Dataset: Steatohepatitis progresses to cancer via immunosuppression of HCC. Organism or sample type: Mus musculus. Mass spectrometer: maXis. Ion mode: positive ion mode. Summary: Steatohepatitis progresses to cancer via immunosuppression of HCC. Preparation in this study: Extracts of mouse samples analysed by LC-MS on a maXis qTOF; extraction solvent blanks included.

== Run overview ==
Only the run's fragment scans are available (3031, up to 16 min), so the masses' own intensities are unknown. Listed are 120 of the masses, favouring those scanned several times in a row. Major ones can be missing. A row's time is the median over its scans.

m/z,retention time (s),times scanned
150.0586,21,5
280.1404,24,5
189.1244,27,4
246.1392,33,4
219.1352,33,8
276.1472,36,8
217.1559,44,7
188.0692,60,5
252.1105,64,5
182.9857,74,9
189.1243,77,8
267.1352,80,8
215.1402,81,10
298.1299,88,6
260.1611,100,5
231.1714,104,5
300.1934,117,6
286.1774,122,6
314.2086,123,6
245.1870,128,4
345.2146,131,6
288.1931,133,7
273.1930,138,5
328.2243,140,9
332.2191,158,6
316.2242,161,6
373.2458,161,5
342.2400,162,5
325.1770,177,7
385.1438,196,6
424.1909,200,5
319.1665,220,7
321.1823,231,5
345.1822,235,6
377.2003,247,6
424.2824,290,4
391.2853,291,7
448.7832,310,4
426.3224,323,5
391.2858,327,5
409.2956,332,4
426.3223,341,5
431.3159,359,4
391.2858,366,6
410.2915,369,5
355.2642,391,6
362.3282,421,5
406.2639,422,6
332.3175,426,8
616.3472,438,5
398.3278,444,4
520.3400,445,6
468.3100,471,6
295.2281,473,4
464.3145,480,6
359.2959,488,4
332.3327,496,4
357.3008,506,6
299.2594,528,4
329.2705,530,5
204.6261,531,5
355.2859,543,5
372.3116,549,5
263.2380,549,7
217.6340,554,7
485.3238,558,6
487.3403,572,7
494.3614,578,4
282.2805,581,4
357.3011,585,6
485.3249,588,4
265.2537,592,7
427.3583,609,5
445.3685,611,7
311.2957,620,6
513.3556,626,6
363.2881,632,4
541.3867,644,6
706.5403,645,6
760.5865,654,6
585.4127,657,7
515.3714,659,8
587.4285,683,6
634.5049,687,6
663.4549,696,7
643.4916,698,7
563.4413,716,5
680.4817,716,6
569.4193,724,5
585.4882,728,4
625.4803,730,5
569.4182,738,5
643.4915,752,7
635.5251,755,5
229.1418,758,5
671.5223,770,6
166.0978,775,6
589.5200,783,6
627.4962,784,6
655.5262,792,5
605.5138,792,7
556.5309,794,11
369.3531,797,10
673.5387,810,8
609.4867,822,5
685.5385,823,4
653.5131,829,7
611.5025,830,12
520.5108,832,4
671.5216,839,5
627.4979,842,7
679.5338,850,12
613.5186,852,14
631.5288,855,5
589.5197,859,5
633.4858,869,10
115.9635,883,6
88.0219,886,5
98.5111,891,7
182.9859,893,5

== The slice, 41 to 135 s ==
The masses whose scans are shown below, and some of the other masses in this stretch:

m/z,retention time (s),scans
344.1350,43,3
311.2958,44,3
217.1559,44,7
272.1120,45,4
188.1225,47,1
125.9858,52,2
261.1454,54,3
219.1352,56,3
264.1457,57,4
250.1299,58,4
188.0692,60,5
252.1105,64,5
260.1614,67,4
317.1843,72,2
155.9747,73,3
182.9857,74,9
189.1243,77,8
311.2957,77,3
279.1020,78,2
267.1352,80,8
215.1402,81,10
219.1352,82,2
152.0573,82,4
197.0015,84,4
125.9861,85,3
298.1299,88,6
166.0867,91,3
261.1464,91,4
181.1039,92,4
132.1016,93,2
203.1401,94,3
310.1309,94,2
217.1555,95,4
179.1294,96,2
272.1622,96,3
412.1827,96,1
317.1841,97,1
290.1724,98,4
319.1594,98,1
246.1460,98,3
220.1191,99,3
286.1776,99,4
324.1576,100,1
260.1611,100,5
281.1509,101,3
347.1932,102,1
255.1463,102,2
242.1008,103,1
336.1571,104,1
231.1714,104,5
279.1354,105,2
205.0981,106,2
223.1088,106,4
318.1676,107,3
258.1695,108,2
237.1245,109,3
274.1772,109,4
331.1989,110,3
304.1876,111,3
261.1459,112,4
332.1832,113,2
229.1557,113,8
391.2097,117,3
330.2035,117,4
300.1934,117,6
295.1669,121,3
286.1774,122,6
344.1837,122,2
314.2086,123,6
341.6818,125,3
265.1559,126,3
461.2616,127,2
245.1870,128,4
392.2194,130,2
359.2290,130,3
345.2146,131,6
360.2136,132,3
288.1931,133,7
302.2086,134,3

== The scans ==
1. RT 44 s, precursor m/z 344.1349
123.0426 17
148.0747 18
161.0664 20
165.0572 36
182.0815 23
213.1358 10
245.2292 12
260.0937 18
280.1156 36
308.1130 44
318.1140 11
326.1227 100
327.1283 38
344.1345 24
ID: Composition C15H22NO8+; not identified further. Estimated probability 0.92.
Annotated peaks:
344.1345 precursor
326.1227 C15H20NO7+ loss of H2O
308.1130 C15H18NO6+ loss of 2 H2O
182.0815 C9H12NO3+
165.0572 C12H7N+•

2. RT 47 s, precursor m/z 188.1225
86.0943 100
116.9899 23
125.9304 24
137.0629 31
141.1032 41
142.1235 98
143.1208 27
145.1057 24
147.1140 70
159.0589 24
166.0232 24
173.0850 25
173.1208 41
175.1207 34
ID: Not annotated.

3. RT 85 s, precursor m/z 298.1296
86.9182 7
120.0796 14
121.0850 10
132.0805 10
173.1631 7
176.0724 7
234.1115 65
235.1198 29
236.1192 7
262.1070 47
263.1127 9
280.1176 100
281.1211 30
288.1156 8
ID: Composition C14H20NO6+; not identified further. Estimated probability 0.98.
Annotated peaks:
280.1176 C14H18NO5+ loss of H2O
262.1070 C14H16NO4+ loss of 2 H2O
235.1198 C13H17NO3+•
234.1115 C13H16NO3+ loss of CH2O2 + H2O
132.0805 C9H10N+

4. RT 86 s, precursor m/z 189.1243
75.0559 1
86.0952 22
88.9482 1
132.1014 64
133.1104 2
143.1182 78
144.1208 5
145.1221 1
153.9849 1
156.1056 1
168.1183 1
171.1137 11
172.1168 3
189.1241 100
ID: Composition C8H17N2O3+; not identified further. Estimated probability 1.00. Class: Carboxylic acids and derivatives.
Annotated peaks:
189.1241 precursor
171.1137 C8H15N2O2+ loss of H2O
143.1182 C7H15N2O+ loss of CH2O2
132.1014 C6H14NO2+ loss of C2H3NO

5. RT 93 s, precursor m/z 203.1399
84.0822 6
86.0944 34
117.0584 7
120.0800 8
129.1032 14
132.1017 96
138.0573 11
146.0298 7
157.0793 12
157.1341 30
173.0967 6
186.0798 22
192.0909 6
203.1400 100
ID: Ion C9H19N2O3+, likely [M+H]+ of C9H18N2O3; structure open. Estimated probability 0.99.
Annotated peaks:
203.1400 precursor
157.1341 C8H17N2O+ loss of CH2O2
132.1017 C6H14NO2+ loss of C3H5NO
129.1032 C6H13N2O+ loss of C3H6O2
120.0800 C8H10N+
Structure candidates for C9H18N2O3 [M+H]+, most likely first:
Ala-Leu, CC(C)CC(NC(=O)C(C)N)C(=O)O: 35%
Ala-Ile, CCC(C)C(NC(=O)C(C)N)C(=O)O: 32%
2-(3-aminopropanoylamino)-3-methylpentanoic acid, CCC(C)C(NC(=O)CCN)C(=O)O: 5%
other: 28%

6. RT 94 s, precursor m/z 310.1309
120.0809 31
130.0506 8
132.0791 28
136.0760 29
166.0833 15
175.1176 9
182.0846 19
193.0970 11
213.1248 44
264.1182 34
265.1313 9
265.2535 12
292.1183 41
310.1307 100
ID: Composition C15H20NO6+; not identified further. A better scan would help confirm this.

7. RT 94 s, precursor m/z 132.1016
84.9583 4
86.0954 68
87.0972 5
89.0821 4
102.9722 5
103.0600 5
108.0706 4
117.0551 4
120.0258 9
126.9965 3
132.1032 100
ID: Composition C6H14NO2+; not identified further. A better scan would help confirm this.

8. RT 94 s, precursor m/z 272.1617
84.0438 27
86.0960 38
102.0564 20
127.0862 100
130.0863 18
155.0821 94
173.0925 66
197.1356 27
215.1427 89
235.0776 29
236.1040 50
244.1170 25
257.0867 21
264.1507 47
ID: Low-mass fragments fit 173.0925 C7H13N2O3+, 86.0960 C5H12N+, 84.0438 C4H6NO+.

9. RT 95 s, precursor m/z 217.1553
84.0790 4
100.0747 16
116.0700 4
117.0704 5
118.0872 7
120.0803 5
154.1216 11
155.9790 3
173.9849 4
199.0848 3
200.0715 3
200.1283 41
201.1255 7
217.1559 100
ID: Ion C10H21N2O3+, likely [M+H]+ of C10H20N2O3; structure open. A better scan would help confirm this. Estimated probability 0.93.
Annotated peaks:
217.1559 precursor
200.1283 C10H18NO3+ loss of NH3
120.0803 C8H10N+
118.0872 C5H12NO2+ loss of C5H9NO
117.0704 C9H9+
116.0700 C5H10NO2+
Structure candidates for C10H20N2O3 [M+H]+, most likely first:
2-(5-aminopentanoylamino)-3-methylbutanoic acid, CC(C)C(NC(=O)CCCCN)C(=O)O: 17%
other: 83%

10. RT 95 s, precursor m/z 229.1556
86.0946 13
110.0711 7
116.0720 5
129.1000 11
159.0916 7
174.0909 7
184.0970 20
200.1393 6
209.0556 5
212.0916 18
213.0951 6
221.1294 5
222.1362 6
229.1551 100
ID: Tentative composition C11H21N2O3+. A better scan would help confirm this.

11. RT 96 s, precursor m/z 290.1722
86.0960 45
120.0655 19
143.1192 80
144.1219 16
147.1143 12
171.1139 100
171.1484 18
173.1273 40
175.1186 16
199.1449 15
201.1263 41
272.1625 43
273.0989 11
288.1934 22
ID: Tentative composition C12H24N3O5+.

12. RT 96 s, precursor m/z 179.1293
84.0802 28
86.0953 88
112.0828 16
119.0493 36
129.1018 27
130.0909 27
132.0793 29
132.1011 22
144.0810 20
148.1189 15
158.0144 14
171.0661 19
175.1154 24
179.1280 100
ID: Low-mass fragments fit 84.0802 C5H10N+.

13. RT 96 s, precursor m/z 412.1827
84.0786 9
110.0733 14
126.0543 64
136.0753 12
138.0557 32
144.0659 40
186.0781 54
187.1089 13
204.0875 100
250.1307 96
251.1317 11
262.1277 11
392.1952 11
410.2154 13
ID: Ion C16H30NO11+, likely [M+H]+ of C16H29NO11; structure open. Estimated probability 0.94. Class: Organooxygen compounds.
Annotated peaks:
262.1277 C11H20NO6+
204.0875 C8H14NO5+
144.0659 C6H10NO3+
138.0557 C7H8NO2+
136.0753 C8H10NO+
126.0543 C6H8NO2+
Structure candidates for C16H29NO11 [M+H]+, most likely first:
CCOC1OC(CO)C(O)C(OC2OC(CO)C(O)C(O)C2O)C1NC(C)=O (in silico): 16%
CCOC1OC(CO)C(O)C(OC2OC(CO)C(O)C(O)C2NC(C)=O)C1O: 3%
other: 81%

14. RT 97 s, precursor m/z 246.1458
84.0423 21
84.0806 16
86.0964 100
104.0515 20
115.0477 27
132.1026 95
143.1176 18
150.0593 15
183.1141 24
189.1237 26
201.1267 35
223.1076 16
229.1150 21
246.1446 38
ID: Ion C10H20N3O4+, likely [M+H]+ of C10H19N3O4; structure open. Estimated probability 0.83. Class: Carboxylic acids and derivatives.
Annotated peaks:
246.1446 precursor
189.1237 C8H17N2O3+ loss of C2H3NO
143.1176 C7H15N2O+
132.1026 C6H14NO2+
86.0964 C5H12N+
84.0806 C5H10N+
Structure candidates for C10H19N3O4 [M+H]+, most likely first:
Gly-Gly-Ile, CCC(C)C(NC(=O)CNC(=O)CN)C(=O)O: 21%
Gly-Gly-Leu, CC(C)CC(NC(=O)CNC(=O)CN)C(=O)O: 7%
Asn-Leu, CC(C)CC(NC(=O)C(N)CC(N)=O)C(=O)O: 3%
other: 69%

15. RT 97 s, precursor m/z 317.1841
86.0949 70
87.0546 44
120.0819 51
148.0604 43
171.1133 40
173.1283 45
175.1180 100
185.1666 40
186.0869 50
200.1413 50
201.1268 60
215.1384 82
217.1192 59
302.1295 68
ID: Tentative composition C13H25N4O5+. A better scan would help confirm this.

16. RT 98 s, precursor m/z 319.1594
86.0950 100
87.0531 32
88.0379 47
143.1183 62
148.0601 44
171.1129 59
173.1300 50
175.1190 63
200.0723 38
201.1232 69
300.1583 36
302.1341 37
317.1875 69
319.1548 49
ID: No annotation.

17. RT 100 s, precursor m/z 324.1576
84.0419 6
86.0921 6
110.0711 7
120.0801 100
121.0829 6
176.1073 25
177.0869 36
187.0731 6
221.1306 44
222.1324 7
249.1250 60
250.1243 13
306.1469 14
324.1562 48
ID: [M+H]+ of C15H21N3O5; a weak lead is Phe-Thr-Gly, CC(O)C(NC(=O)C(N)Cc1ccccc1)C(=O)NCC(=O)O or something close to it. Estimated probability 0.52.
Annotated peaks:
324.1562 precursor
306.1469 C15H20N3O4+ loss of H2O
249.1250 C13H17N2O3+ loss of C2H5NO2
177.0869 C6H13N2O4+
176.1073 C11H14NO+
120.0801 C8H10N+
110.0711 C5H8N3+

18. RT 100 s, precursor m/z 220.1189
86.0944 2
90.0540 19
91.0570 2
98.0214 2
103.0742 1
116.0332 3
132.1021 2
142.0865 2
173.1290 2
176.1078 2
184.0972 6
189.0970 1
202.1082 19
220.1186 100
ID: [M+H]+ of C9H17NO5; a weak lead is pantothenic acid, CC(C)(CO)C(O)C(=O)NCCC(=O)O or something close to it. A better scan would help confirm this. Estimated probability 0.52.
Annotated peaks:
220.1186 precursor
202.1082 C9H16NO4+ loss of H2O
184.0972 C9H14NO3+ loss of 2 H2O
142.0865 C7H12NO2+ loss of C2H6O3
132.1021 C6H14NO2+ loss of C3H4O3
Structure candidates for C9H17NO5 [M+H]+, most likely first:
pantothenic acid, CC(C)(CO)C(O)C(=O)NCCC(=O)O: 32%
other: 68%

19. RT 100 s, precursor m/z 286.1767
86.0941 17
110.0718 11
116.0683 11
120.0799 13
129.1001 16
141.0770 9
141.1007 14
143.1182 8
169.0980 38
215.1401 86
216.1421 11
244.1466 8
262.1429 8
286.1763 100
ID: Tentative composition C13H24N3O4+. Estimated probability 0.57.
Annotated peaks:
286.1763 precursor
215.1401 C10H19N2O3+ loss of C3H5NO
169.0980 C8H13N2O2+
143.1182 C7H15N2O+
110.0718 C5H8N3+

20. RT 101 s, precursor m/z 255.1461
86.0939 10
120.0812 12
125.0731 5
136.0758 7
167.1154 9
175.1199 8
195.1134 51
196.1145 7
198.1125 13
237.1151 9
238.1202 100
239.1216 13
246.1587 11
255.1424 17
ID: Tentative composition C11H19N4O3+. A better scan would help confirm this.

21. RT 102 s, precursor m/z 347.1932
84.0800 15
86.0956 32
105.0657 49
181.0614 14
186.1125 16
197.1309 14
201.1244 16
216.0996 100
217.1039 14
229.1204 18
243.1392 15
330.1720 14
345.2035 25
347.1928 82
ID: Ion C14H27N4O6+, likely [M+H]+ of C14H26N4O6; structure open. Estimated probability 0.93.
Annotated peaks:
347.1928 precursor
229.1204 C13H15N3O+•
201.1244 C9H17N2O3+
186.1125 C9H16NO3+
181.0614 C8H9N2O3+
105.0657 C3H9N2O2+
86.0956 C5H12N+
84.0800 C5H10N+

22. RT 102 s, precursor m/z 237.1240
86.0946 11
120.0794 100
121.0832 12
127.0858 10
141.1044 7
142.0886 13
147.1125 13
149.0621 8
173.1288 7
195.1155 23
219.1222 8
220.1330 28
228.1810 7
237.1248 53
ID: Tentative composition C12H17N2O3+.

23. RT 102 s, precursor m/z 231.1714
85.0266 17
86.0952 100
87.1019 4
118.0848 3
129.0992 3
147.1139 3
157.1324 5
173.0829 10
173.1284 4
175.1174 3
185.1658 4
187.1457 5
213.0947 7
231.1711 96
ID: Composition C11H23N2O3+; not identified further. A better scan would help confirm this.

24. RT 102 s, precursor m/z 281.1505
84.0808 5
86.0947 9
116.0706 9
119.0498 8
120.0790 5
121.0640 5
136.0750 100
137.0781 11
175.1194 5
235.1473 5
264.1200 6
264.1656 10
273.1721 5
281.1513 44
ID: [M+H]+ of C14H20N2O4; a weak lead is Tyrosyl-Valine, CC(C)C(NC(=O)C(N)Cc1ccc(O)cc1)C(=O)O or something close to it. Estimated probability 0.58. Class: Carboxylic acids and derivatives.
Annotated peaks:
281.1513 precursor
136.0750 C8H10NO+
121.0640 C8H9O+
119.0498 C8H7O+
116.0706 C5H10NO2+
84.0808 C5H10N+
Structure candidates for C14H20N2O4 [M+H]+, most likely first:
Tyrosyl-Valine, CC(C)C(NC(=O)C(N)Cc1ccc(O)cc1)C(=O)O: 22%
CCCC(NC(=O)C(N)Cc1ccc(O)cc1)C(=O)O (in silico): 3%
other: 75%

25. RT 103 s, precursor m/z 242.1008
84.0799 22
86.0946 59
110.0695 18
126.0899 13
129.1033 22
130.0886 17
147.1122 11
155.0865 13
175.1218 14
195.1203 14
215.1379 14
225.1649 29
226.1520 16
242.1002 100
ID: Appears at about the same time as scan 18, and together they fit one molecule, C9H17NO5, as [M+H]+ there and [M+Na]+ here. The ion is then C9H17NNaO5+.

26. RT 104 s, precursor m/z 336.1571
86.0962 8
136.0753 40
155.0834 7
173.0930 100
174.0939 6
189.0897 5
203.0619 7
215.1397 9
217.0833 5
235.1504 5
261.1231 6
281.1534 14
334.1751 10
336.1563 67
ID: Tentative composition C16H22N3O5+. Estimated probability 0.78.
Annotated peaks:
336.1563 precursor
261.1231 C14H17N2O3+ loss of C2H5NO2
217.0833 C8H13N2O5+
215.1397 C10H19N2O3+
173.0930 C7H13N2O3+
136.0753 C8H10NO+
86.0962 C5H12N+
Structure candidates for C16H21N3O5 [M+H]+, most likely first:
Tyr-Pro-Gly, NC(Cc1ccc(O)cc1)C(=O)N1CCCC1C(=O)NCC(=O)O: 10%
other: 90%

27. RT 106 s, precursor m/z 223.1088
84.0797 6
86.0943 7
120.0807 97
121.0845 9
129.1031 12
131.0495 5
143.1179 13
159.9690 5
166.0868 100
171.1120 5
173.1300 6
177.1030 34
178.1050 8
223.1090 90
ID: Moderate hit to Glycyl-L-phenylalanine, O=C(O)C(Cc1ccccc1)NC(=O)CN; C11H14N2O3 as [M+H]+. The formula is firmer than the structure.
Annotated peaks:
223.1090 precursor
177.1030 C10H13N2O+ loss of CH2O2
166.0868 C9H12NO2+ loss of C2H3NO
131.0495 C9H7O+ loss of C2H8N2O2
120.0807 C8H10N+

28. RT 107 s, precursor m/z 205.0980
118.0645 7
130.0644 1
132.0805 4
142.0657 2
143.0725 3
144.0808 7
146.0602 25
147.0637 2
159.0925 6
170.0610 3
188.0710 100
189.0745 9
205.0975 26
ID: C11H12N2O2, seen as [M+H]+. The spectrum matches Tryptophan, NC(Cc1c[nH]c2ccccc12)C(=O)O (MSI level 2). Alternative with the same formula: O=C(O)CNCc1c[nH]c2ccccc12.
Annotated peaks:
205.0975 precursor
188.0710 C11H10NO2+ loss of NH3
170.0610 C11H8NO+ loss of H2O + NH3
159.0925 C10H11N2+ loss of CH2O2
146.0602 C9H8NO+ loss of C2H5NO
144.0808 C10H10N+ loss of CH3NO2
132.0805 C9H10N+ loss of C2H3NO2
118.0645 C8H8N+ loss of C3H5NO2

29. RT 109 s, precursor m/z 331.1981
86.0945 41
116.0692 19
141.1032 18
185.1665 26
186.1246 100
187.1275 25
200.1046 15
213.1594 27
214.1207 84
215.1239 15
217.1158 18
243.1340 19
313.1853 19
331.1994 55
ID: Ion C14H27N4O5+, likely [M+H]+ of C14H26N4O5; structure open. Estimated probability 0.96.
Annotated peaks:
331.1994 precursor
243.1340 C11H19N2O4+ loss of C3H8N2O
213.1594 C11H21N2O2+
186.1246 C8H16N3O2+
141.1032 C7H13N2O+

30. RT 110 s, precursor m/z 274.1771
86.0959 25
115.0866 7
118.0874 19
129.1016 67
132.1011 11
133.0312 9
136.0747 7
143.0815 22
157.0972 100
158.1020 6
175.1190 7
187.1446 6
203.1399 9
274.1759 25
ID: Ion C12H24N3O4+, likely [M+H]+ of C12H23N3O4; structure open. Estimated probability 0.98.
Annotated peaks:
274.1759 precursor
203.1399 C9H19N2O3+ loss of C3H5NO
187.1446 C9H19N2O2+ loss of C3H5NO2
157.0972 C7H13N2O2+
143.0815 C6H11N2O2+
132.1011 C6H14NO2+
129.1016 C6H13N2O+
115.0866 C5H11N2O+
86.0959 C5H12N+

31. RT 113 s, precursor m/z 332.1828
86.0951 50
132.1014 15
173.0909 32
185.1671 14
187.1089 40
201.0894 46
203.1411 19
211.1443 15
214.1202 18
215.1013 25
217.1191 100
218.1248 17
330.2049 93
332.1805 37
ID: Ion C14H26N3O6+, likely [M+H]+ of C14H25N3O6; structure open. Estimated probability 0.96.
Annotated peaks:
332.1805 precursor
217.1191 C9H17N2O4+
211.1443 C11H19N2O2+
203.1411 C12H17N3+•
201.0894 C11H11N3O+•
187.1089 C8H15N2O3+
132.1014 C6H14NO2+
Structure candidates for C14H25N3O6 [M+H]+, most likely first:
Glu-Ala-Leu, CC(C)CC(NC(=O)C(C)NC(=O)C(N)CCC(=O)O)C(=O)O: 7%
Glu-Ala-Ile, CCC(C)C(NC(=O)C(C)NC(=O)C(N)CCC(=O)O)C(=O)O: 4%
other: 89%

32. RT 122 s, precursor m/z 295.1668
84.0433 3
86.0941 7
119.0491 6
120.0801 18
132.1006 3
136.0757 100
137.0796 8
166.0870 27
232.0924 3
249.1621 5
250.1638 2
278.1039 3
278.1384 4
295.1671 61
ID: [M+H]+ of H-Tyr-Leu-OH (C15H22N2O4); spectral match. CC(C)CC(NC(=O)C(N)Cc1ccc(O)cc1)C(=O)O Isomers are not excluded.
Annotated peaks:
295.1671 precursor
278.1384 C15H20NO4+ loss of NH3
166.0870 C9H12NO2+
136.0757 C8H10NO+
120.0801 C8H10N+
119.0491 C8H7O+

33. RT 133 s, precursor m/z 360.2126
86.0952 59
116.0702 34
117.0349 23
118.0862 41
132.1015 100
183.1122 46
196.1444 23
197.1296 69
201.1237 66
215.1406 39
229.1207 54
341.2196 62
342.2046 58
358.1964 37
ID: Ion C16H30N3O6+, likely [M+H]+ of C16H29N3O6; structure open. Estimated probability 0.96.
Annotated peaks:
342.2046 C16H28N3O5+ loss of H2O
229.1207 C13H15N3O+•
201.1237 C9H17N2O3+
197.1296 C10H17N2O2+
196.1444 C10H18N3O+
183.1122 C9H15N2O2+
132.1015 C6H14NO2+
118.0862 C5H12NO2+
116.0702 C5H10NO2+

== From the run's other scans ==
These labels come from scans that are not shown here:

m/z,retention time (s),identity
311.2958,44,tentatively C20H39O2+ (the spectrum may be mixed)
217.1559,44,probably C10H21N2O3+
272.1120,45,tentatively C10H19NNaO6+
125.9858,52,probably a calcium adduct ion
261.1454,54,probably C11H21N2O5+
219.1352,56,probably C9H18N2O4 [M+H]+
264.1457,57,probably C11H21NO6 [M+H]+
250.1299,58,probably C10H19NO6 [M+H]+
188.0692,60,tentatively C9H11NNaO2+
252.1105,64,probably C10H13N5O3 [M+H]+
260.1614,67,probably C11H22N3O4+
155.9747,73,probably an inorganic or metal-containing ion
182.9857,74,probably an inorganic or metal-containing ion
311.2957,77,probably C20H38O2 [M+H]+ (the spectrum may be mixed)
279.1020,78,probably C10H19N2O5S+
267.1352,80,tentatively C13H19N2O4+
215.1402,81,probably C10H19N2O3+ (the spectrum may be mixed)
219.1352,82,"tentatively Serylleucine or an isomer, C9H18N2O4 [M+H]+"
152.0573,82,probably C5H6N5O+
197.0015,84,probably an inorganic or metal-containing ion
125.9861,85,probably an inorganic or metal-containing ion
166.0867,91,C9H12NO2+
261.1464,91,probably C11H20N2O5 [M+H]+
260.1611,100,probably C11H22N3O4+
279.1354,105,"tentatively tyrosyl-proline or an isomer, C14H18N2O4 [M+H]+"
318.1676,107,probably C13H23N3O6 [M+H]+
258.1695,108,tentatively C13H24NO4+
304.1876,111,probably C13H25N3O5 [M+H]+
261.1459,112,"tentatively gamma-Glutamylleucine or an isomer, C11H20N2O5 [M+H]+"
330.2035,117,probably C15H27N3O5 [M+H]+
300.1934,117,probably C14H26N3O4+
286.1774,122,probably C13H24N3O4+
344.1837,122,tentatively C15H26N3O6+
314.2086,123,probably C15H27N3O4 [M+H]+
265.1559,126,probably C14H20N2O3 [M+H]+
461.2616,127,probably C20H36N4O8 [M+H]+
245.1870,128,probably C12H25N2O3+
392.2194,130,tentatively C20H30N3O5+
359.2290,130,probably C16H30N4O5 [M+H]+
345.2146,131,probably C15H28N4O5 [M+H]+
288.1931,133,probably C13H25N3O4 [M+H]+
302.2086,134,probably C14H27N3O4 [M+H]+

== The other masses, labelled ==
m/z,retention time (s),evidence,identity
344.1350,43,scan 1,C15H22NO8+
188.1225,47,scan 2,not assigned
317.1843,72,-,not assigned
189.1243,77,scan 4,C8H17N2O3+
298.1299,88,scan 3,C14H20NO6+
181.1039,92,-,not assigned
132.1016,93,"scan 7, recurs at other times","probably C6H14NO2+ (perhaps background, or a peak's tail)"
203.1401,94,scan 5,probably C9H18N2O3 [M+H]+
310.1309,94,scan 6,probably C15H20NO6+
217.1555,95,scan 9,probably C10H20N2O3 [M+H]+
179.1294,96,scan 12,not assigned
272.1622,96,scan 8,not assigned
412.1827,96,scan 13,probably C16H29NO11 [M+H]+
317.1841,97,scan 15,tentatively C13H25N4O5+
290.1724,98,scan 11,tentatively C12H24N3O5+
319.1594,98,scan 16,not assigned
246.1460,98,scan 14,probably C10H19N3O4 [M+H]+
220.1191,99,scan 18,"tentatively pantothenic acid or an isomer, C9H17NO5 [M+H]+"
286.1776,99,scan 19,tentatively C13H24N3O4+
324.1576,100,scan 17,"tentatively Phe-Thr-Gly or an isomer, C15H21N3O5 [M+H]+"
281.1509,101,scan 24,"tentatively Tyrosyl-Valine or an isomer, C14H20N2O4 [M+H]+"
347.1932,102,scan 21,probably C14H26N4O6 [M+H]+
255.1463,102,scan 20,tentatively C11H19N4O3+
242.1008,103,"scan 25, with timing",probably [M+Na]+ of the molecule that gives 220.1191 (tentatively pantothenic acid or an isomer)
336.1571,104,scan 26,tentatively C16H22N3O5+
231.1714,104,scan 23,probably C11H23N2O3+
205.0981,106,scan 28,"putatively Tryptophan or an isomer, C11H12N2O2 [M+H]+"
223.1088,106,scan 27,"tentatively Glycyl-L-phenylalanine or an isomer, C11H14N2O3 [M+H]+"
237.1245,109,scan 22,tentatively C12H17N2O3+
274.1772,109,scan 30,probably C12H23N3O4 [M+H]+
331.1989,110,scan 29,probably C14H26N4O5 [M+H]+
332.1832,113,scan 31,probably C14H25N3O6 [M+H]+
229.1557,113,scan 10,tentatively C11H21N2O3+
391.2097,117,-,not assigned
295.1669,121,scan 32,"putatively H-Tyr-Leu-OH or an isomer, C15H22N2O4 [M+H]+"
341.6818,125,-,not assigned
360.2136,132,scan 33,probably C16H29N3O6 [M+H]+

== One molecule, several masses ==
- At 99 s, 2 masses probably come from one molecule, tentatively pantothenic acid or an isomer (C9H17NO5): 220.1191 [M+H]+ and 242.1008 [M+Na]+.